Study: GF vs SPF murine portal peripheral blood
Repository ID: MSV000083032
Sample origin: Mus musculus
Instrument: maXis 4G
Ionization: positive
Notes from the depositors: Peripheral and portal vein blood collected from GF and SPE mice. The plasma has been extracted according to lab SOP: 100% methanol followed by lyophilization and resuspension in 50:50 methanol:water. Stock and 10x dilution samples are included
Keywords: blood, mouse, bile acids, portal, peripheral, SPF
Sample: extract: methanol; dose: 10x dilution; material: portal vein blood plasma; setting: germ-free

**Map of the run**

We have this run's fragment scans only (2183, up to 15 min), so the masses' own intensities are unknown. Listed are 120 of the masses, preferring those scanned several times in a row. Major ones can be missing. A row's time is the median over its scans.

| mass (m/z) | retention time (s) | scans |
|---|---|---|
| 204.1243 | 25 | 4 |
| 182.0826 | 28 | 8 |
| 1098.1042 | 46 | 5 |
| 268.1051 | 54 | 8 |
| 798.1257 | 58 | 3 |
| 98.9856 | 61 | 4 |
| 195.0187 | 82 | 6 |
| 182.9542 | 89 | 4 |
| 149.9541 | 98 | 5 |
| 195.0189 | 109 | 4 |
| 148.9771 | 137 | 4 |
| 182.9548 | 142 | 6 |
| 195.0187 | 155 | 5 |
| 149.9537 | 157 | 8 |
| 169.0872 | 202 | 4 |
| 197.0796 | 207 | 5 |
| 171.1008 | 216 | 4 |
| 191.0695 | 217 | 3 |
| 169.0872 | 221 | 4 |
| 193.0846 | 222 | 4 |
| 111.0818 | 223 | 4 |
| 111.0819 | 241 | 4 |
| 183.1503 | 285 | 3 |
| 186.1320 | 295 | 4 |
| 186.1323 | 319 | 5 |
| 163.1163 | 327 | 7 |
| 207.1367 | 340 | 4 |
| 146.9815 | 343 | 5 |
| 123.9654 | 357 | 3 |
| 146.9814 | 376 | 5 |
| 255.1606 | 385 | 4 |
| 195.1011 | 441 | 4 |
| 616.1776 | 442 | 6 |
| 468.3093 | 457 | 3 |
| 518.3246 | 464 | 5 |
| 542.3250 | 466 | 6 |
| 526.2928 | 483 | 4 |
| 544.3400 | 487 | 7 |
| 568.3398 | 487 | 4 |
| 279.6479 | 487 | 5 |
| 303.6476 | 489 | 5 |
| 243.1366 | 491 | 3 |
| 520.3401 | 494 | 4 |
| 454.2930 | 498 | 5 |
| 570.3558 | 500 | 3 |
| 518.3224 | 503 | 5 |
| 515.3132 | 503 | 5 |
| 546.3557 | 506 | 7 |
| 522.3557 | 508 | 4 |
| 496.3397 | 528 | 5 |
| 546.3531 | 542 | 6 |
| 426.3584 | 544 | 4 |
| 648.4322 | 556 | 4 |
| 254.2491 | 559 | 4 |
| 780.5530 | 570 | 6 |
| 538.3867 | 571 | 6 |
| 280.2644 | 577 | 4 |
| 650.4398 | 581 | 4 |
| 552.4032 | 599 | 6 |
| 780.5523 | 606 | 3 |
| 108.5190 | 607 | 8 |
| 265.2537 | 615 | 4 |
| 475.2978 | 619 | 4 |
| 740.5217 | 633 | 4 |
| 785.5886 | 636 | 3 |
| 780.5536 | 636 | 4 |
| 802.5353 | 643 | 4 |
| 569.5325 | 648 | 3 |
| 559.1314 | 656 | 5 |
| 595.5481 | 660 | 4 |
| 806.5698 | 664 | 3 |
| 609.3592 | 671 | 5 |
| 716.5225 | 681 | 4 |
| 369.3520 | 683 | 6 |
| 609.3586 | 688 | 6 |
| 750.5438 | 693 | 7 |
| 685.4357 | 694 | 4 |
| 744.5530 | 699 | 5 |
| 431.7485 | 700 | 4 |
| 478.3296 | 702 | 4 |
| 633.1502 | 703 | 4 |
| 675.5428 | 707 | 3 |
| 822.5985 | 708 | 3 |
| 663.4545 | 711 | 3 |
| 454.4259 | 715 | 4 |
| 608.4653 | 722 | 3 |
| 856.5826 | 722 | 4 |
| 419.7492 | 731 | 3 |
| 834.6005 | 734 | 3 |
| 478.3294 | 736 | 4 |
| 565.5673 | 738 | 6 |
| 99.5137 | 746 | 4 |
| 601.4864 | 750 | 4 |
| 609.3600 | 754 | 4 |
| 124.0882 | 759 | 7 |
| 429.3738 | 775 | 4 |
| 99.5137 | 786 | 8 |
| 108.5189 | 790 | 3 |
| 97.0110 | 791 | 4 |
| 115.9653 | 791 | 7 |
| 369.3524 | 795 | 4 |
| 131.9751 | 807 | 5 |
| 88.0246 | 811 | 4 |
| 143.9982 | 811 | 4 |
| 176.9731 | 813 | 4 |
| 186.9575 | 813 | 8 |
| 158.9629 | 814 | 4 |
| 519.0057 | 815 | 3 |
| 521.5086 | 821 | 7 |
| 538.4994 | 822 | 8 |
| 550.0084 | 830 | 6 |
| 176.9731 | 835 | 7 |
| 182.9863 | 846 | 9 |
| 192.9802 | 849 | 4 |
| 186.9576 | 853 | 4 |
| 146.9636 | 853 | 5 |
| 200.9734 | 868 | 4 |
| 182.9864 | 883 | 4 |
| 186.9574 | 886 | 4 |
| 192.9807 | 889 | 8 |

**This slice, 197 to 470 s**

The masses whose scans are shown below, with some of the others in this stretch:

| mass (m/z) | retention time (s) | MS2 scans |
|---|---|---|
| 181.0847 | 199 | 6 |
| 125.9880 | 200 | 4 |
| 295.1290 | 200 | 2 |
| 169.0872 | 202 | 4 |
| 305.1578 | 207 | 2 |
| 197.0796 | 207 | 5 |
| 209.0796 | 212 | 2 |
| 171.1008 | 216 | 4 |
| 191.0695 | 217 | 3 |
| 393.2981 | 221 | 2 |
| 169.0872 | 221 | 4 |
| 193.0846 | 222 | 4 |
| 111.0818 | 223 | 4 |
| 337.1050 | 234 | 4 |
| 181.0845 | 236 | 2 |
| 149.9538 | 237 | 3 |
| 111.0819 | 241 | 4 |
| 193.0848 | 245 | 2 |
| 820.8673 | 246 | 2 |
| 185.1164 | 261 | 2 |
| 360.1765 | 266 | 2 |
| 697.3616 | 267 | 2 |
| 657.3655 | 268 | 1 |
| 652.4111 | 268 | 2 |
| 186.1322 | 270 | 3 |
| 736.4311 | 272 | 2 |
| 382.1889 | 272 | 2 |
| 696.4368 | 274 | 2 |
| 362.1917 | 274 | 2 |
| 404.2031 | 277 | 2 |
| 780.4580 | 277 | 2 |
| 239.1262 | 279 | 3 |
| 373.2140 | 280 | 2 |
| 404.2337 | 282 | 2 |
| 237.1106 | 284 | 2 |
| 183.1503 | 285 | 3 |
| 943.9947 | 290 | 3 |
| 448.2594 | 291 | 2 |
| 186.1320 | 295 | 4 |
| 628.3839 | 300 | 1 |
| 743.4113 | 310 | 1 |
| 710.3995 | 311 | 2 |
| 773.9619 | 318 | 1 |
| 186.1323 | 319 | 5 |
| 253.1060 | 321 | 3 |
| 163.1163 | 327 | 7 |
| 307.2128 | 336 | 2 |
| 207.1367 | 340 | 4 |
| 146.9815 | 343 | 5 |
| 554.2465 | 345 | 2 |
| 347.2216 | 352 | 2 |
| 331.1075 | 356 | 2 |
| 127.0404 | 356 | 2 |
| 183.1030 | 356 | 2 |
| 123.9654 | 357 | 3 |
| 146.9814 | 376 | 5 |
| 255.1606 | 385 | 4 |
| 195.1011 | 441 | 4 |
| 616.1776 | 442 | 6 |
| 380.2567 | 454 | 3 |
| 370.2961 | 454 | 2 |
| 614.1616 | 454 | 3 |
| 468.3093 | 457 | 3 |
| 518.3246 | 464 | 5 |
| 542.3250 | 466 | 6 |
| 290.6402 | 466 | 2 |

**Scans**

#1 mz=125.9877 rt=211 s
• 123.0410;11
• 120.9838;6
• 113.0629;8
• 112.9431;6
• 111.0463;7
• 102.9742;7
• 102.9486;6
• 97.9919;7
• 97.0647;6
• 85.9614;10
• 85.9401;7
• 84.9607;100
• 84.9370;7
Reads as inorganic or metal-containing ion. A better scan would help confirm this. Confidence 0.60.

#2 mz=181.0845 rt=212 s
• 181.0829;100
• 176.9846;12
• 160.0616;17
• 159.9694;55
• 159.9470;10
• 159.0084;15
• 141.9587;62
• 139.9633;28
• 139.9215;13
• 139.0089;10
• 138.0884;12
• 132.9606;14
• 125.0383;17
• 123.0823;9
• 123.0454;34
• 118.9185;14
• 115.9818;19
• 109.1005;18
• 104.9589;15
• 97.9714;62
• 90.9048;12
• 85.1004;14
Reads as inorganic or metal-containing ion. A better scan would help confirm this. Confidence 0.75.

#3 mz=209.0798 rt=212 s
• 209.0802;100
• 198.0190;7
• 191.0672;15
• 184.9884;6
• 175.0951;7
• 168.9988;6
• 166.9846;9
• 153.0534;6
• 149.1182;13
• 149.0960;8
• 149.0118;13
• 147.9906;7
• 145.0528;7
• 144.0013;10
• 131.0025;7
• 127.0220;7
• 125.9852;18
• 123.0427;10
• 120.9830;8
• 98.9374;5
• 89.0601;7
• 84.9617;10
Not annotated.

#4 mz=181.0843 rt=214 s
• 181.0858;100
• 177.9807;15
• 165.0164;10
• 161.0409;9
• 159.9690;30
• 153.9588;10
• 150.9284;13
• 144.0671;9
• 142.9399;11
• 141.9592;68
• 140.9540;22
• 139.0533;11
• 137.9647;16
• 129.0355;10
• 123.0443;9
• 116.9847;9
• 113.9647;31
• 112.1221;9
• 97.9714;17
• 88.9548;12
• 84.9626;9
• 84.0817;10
Reads as inorganic or metal-containing ion. A better scan would help confirm this. Confidence 0.76.

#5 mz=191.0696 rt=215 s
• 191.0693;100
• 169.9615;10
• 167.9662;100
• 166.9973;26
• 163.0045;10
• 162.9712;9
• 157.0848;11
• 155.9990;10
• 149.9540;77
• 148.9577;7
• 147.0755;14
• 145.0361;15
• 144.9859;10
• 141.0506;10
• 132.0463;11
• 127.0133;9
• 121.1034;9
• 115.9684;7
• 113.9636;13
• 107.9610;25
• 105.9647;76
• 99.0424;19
Reads as inorganic or metal-containing ion. A better scan would help confirm this. Confidence 0.76.

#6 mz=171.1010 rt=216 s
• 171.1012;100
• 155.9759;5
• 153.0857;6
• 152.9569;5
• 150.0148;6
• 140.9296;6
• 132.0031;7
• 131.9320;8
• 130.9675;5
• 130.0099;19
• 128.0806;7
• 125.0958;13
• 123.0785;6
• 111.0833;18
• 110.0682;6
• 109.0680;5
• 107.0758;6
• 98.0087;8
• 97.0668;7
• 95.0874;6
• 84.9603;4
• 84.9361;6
Tentative composition C9H15O3+. A better scan would help confirm this.

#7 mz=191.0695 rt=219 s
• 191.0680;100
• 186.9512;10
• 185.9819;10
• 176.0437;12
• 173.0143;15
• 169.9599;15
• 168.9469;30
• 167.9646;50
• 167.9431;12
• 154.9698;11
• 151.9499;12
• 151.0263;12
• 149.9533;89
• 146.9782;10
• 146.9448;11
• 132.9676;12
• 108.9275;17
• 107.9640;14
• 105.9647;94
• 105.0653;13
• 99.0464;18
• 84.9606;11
Reads as inorganic or metal-containing ion. A better scan would help confirm this. Confidence 0.78.

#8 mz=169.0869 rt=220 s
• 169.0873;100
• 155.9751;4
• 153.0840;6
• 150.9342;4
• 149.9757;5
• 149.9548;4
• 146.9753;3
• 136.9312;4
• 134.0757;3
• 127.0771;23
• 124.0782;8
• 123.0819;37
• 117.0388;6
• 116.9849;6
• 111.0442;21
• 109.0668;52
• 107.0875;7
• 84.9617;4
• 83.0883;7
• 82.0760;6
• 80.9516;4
The ion is C9H13O3+. A better scan would help confirm this.

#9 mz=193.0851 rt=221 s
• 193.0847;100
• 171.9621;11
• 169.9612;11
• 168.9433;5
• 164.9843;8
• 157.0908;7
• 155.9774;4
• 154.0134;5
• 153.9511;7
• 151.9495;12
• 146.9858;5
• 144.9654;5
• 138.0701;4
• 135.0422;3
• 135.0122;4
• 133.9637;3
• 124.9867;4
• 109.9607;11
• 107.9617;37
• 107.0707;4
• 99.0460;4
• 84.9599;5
Reads as inorganic or metal-containing ion. A better scan would help confirm this. Confidence 0.78.

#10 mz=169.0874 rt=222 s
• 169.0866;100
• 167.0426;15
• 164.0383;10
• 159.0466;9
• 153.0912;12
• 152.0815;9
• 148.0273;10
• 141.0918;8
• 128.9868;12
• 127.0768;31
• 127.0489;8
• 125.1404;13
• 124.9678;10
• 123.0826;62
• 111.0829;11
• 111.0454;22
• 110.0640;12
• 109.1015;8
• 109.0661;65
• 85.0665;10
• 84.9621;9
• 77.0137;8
Losses from the precursor: C2H2O to 127.0768, CH2O2 to 123.0826, C2H4O2 to 109.0661.

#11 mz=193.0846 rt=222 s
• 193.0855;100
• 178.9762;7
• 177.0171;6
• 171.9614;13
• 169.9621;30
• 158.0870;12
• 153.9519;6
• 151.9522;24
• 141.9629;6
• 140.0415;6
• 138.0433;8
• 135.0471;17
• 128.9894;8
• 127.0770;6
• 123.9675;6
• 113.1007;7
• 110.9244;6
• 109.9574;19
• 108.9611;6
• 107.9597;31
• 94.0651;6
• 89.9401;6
Reads as inorganic or metal-containing ion. A better scan would help confirm this. Confidence 0.78.

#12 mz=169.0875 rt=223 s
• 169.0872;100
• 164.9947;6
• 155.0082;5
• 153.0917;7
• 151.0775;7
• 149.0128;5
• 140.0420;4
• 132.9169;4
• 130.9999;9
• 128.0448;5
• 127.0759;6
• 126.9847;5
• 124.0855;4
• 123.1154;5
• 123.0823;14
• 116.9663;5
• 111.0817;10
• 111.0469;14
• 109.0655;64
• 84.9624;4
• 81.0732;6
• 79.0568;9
Losses from the precursor: H2O to 151.0775, CH2O2 to 123.0823.

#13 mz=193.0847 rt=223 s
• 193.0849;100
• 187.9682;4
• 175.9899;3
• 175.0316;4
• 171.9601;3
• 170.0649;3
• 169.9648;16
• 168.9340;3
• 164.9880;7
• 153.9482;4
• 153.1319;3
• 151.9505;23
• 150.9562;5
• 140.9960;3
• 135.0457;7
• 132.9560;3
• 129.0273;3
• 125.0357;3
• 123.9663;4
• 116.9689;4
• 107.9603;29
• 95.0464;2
Reads as inorganic or metal-containing ion. A better scan would help confirm this. Confidence 0.78.

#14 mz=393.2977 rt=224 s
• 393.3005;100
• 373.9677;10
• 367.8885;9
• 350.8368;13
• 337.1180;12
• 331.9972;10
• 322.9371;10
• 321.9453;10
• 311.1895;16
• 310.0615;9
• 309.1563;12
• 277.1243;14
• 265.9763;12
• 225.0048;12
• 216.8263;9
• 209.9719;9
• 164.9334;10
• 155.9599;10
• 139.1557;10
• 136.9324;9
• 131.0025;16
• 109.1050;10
Tentative composition C22H42NaO4+. Another ion of the same compound would help confirm this. Much of the strong signal is not assigned to this ion.

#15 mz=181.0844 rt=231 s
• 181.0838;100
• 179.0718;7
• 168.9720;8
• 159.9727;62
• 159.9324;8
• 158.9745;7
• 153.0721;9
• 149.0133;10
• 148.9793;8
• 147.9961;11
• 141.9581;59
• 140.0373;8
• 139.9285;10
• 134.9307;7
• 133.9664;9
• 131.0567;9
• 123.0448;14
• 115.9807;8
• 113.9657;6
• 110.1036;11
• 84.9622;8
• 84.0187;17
Reads as inorganic or metal-containing ion. A better scan would help confirm this. Confidence 0.74.

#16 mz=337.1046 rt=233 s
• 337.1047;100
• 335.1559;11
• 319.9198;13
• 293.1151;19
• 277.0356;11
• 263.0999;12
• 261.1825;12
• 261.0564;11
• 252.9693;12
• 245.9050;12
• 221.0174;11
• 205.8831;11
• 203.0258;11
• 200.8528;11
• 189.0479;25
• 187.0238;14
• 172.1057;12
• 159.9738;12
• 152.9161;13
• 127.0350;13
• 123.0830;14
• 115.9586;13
Tentative composition C18H18NaO5+. Much of the strong signal is not assigned to this ion.

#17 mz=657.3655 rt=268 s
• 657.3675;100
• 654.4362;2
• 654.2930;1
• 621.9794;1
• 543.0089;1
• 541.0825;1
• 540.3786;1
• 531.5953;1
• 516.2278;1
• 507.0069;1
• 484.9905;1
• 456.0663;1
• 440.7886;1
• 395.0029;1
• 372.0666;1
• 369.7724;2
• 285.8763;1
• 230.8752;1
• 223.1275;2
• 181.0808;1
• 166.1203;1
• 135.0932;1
Tentative composition C28H58NaO15+. Another ion of the same compound would help confirm this.

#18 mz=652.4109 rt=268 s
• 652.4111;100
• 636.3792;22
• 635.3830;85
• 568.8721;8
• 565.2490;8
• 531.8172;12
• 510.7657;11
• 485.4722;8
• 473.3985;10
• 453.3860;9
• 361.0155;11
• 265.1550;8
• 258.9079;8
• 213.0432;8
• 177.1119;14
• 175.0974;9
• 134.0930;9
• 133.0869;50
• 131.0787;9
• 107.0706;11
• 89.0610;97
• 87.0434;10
Likely HO-PEG14-OH, OCCOCCOCCOCCOCCOCCOCCOCCOCCOCCOCCOCCOCCOCCO (C28H58O15, [M+NH4]+).

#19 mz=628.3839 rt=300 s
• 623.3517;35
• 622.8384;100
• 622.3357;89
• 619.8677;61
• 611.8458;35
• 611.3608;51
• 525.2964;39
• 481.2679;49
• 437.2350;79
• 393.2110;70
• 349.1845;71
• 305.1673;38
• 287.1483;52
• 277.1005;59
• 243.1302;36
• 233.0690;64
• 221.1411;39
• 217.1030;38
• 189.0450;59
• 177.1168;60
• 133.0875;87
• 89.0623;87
Losses from the precursor: NH3 to 611.3608.

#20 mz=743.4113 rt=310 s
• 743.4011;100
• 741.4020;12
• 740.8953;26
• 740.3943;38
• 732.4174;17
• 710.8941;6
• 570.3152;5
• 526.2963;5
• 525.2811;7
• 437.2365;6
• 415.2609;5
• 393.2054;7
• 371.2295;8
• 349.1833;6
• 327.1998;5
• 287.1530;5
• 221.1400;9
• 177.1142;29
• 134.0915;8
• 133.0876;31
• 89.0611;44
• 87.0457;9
No confident match or formula.

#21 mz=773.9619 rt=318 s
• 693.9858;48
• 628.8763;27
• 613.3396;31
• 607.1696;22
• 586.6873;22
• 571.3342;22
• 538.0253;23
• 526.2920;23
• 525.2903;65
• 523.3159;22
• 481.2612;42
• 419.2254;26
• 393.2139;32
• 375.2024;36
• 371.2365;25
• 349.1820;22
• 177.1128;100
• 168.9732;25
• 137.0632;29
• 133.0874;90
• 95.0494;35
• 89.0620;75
Unassigned.

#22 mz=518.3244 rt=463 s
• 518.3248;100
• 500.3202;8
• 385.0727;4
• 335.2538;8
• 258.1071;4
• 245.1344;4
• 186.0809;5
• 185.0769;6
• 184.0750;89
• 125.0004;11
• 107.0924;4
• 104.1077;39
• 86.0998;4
Fragments are those of a lysophosphatidylcholine. Mass fits LPC 18:3, C26H48NO7P, as [M+H]+.
Annotated peaks: m/z 518.3248 C26H49NO7P+ precursor; m/z 245.1344 C19H17+; m/z 184.0750 C5H15NO4P+; m/z 125.0004 C2H6O4P+; m/z 104.1077 C5H14NO+

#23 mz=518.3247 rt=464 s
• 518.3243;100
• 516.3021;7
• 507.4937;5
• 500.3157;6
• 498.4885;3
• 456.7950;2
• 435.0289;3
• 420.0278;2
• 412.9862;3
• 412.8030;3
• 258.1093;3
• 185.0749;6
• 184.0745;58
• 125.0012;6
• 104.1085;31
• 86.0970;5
LPC 18:3, C26H48NO7P, [M+H]+; lysophosphatidylcholine by its class-specific fragments.
Annotated peaks: m/z 518.3243 C26H49NO7P+ precursor; m/z 500.3157 C26H47NO6P+ (H2O lost); m/z 184.0745 C5H15NO4P+; m/z 125.0012 C2H6O4P+; m/z 104.1085 C5H14NO+; m/z 86.0970 C5H12N+

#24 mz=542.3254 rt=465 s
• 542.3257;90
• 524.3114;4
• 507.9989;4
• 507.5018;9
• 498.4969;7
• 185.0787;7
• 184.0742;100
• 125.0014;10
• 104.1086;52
lysophosphatidylcholine; LPC 20:5; C28H48NO7P; [M+H]+. The chain is known only by its carbons and double bonds.
Annotated peaks: m/z 542.3257 C28H49NO7P+ precursor; m/z 184.0742 C5H15NO4P+; m/z 125.0014 C2H6O4P+; m/z 104.1086 C5H14NO+

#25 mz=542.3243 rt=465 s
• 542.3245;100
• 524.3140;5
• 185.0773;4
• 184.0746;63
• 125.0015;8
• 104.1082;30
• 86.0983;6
Lipid: LPC 20:5 (C28H48NO7P, [M+H]+). The chain is known only by its carbons and double bonds.
Annotated peaks: m/z 542.3245 C28H49NO7P+ precursor; m/z 524.3140 C28H47NO6P+ (H2O lost); m/z 184.0746 C5H15NO4P+; m/z 125.0015 C2H6O4P+; m/z 104.1082 C5H14NO+

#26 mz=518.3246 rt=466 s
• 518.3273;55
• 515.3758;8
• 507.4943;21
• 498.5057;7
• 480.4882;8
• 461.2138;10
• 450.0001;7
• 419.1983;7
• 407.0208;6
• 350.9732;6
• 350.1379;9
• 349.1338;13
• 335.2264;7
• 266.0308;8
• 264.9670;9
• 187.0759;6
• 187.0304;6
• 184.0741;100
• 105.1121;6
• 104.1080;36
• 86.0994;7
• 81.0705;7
Level 3: LPC 18:3 | C26H48NO7P | [M+H]+. The chain is known only by its carbons and double bonds.
Annotated peaks: m/z 518.3273 C26H49NO7P+ precursor; m/z 350.1379 C14H25NO7P+; m/z 187.0759 C12H11O2+; m/z 184.0741 C5H15NO4P+; m/z 104.1080 C5H14NO+; m/z 81.0705 C6H9+

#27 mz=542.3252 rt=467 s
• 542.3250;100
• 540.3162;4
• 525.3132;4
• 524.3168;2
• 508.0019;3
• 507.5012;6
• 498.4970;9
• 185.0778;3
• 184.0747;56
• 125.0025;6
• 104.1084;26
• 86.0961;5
LPC 20:5, C28H48NO7P, [M+H]+; lysophosphatidylcholine by its class-specific fragments. The chain is known only by its carbons and double bonds.
Annotated peaks: m/z 542.3250 C28H49NO7P+ precursor; m/z 524.3168 C28H47NO6P+ (H2O lost); m/z 184.0747 C5H15NO4P+; m/z 104.1084 C5H14NO+; m/z 86.0961 C5H12N+

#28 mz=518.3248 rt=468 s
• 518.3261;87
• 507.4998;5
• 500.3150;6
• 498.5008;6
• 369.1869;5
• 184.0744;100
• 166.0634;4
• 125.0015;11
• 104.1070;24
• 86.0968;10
Lipid: LPC 18:3 (C26H48NO7P, [M+H]+).
Annotated peaks: m/z 518.3261 C26H49NO7P+ precursor; m/z 500.3150 C26H47NO6P+ (H2O lost); m/z 184.0744 C5H15NO4P+; m/z 166.0634 C5H13NO3P+; m/z 125.0015 C2H6O4P+; m/z 104.1070 C5H14NO+; m/z 86.0968 C5H12N+

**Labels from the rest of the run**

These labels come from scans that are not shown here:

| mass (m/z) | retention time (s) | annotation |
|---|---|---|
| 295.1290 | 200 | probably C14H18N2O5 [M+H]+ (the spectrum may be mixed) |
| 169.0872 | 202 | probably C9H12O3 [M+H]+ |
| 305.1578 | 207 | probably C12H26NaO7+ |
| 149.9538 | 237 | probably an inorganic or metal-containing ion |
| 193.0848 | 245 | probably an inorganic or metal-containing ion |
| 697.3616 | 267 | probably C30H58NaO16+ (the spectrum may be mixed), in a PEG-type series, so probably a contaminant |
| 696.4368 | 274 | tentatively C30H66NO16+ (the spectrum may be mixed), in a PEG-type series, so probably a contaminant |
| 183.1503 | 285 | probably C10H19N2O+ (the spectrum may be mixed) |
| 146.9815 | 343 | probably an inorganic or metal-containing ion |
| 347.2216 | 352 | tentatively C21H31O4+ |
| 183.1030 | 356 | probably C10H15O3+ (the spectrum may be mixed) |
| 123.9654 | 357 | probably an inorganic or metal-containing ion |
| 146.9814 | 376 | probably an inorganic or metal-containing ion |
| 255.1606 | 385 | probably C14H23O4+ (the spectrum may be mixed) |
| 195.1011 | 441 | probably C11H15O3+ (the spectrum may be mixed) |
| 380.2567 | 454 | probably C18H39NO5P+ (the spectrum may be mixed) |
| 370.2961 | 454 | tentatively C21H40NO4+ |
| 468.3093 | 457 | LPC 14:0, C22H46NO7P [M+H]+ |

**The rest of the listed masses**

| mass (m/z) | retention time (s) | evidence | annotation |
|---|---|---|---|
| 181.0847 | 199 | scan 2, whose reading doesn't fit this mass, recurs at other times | unknown (perhaps background, or a peak's tail) |
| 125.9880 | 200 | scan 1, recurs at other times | probably an inorganic or metal-containing ion (perhaps background, or a peak's tail) |
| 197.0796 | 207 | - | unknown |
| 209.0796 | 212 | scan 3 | unknown |
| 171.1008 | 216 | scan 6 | tentatively C9H15O3+ |
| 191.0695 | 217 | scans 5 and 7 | probably an inorganic or metal-containing ion |
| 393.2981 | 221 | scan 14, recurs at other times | tentatively C22H42NaO4+ (the spectrum may be mixed) (perhaps background, or a peak's tail) |
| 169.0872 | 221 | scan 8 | probably C9H13O3+ |
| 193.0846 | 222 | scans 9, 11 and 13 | probably an inorganic or metal-containing ion |
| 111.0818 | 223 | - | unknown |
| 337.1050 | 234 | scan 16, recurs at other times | tentatively C18H18NaO5+ (the spectrum may be mixed) (perhaps background, or a peak's tail) |
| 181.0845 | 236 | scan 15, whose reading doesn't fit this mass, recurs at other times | unknown (perhaps background, or a peak's tail) |
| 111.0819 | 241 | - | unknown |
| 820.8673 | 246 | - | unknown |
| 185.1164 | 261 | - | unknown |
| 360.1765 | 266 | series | likely an ethoxylated polymer, one of a series 44.026 Da apart in neutral mass |
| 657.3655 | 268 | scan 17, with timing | probably [M+Na]+ of the molecule that gives 652.4111 (likely HO-PEG14-OH), usually a lab contaminant |
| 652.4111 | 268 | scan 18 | likely HO-PEG14-OH, C28H58O15 [M+NH4]+, usually a lab contaminant |
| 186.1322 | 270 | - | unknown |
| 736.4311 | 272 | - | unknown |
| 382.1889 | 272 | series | likely an ethoxylated polymer, one of a series 44.026 Da apart in neutral mass |
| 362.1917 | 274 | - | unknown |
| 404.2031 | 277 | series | likely an ethoxylated polymer, one of a series 44.026 Da apart in neutral mass |
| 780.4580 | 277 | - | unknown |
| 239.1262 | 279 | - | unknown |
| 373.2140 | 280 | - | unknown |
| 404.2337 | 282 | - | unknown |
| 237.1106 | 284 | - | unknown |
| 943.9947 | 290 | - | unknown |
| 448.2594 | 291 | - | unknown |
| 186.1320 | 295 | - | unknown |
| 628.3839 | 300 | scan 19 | unknown |
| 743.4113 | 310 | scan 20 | unknown |
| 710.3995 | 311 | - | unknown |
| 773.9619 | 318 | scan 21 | unknown |
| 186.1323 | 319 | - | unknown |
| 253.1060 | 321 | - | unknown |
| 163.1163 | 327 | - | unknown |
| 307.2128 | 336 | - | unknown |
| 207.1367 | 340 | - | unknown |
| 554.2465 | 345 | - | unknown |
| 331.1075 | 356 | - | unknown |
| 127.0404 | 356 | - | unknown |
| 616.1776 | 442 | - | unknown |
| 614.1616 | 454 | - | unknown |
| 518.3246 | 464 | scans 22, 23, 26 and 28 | LPC 18:3, C26H48NO7P [M+H]+ |
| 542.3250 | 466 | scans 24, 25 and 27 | LPC 20:5, C28H48NO7P [M+H]+ |
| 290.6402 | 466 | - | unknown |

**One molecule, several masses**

- At 268 s, 2 masses probably come from one molecule, likely HO-PEG14-OH (C28H58O15), usually a lab contaminant: 652.4111 [M+NH4]+ and 657.3655 [M+Na]+.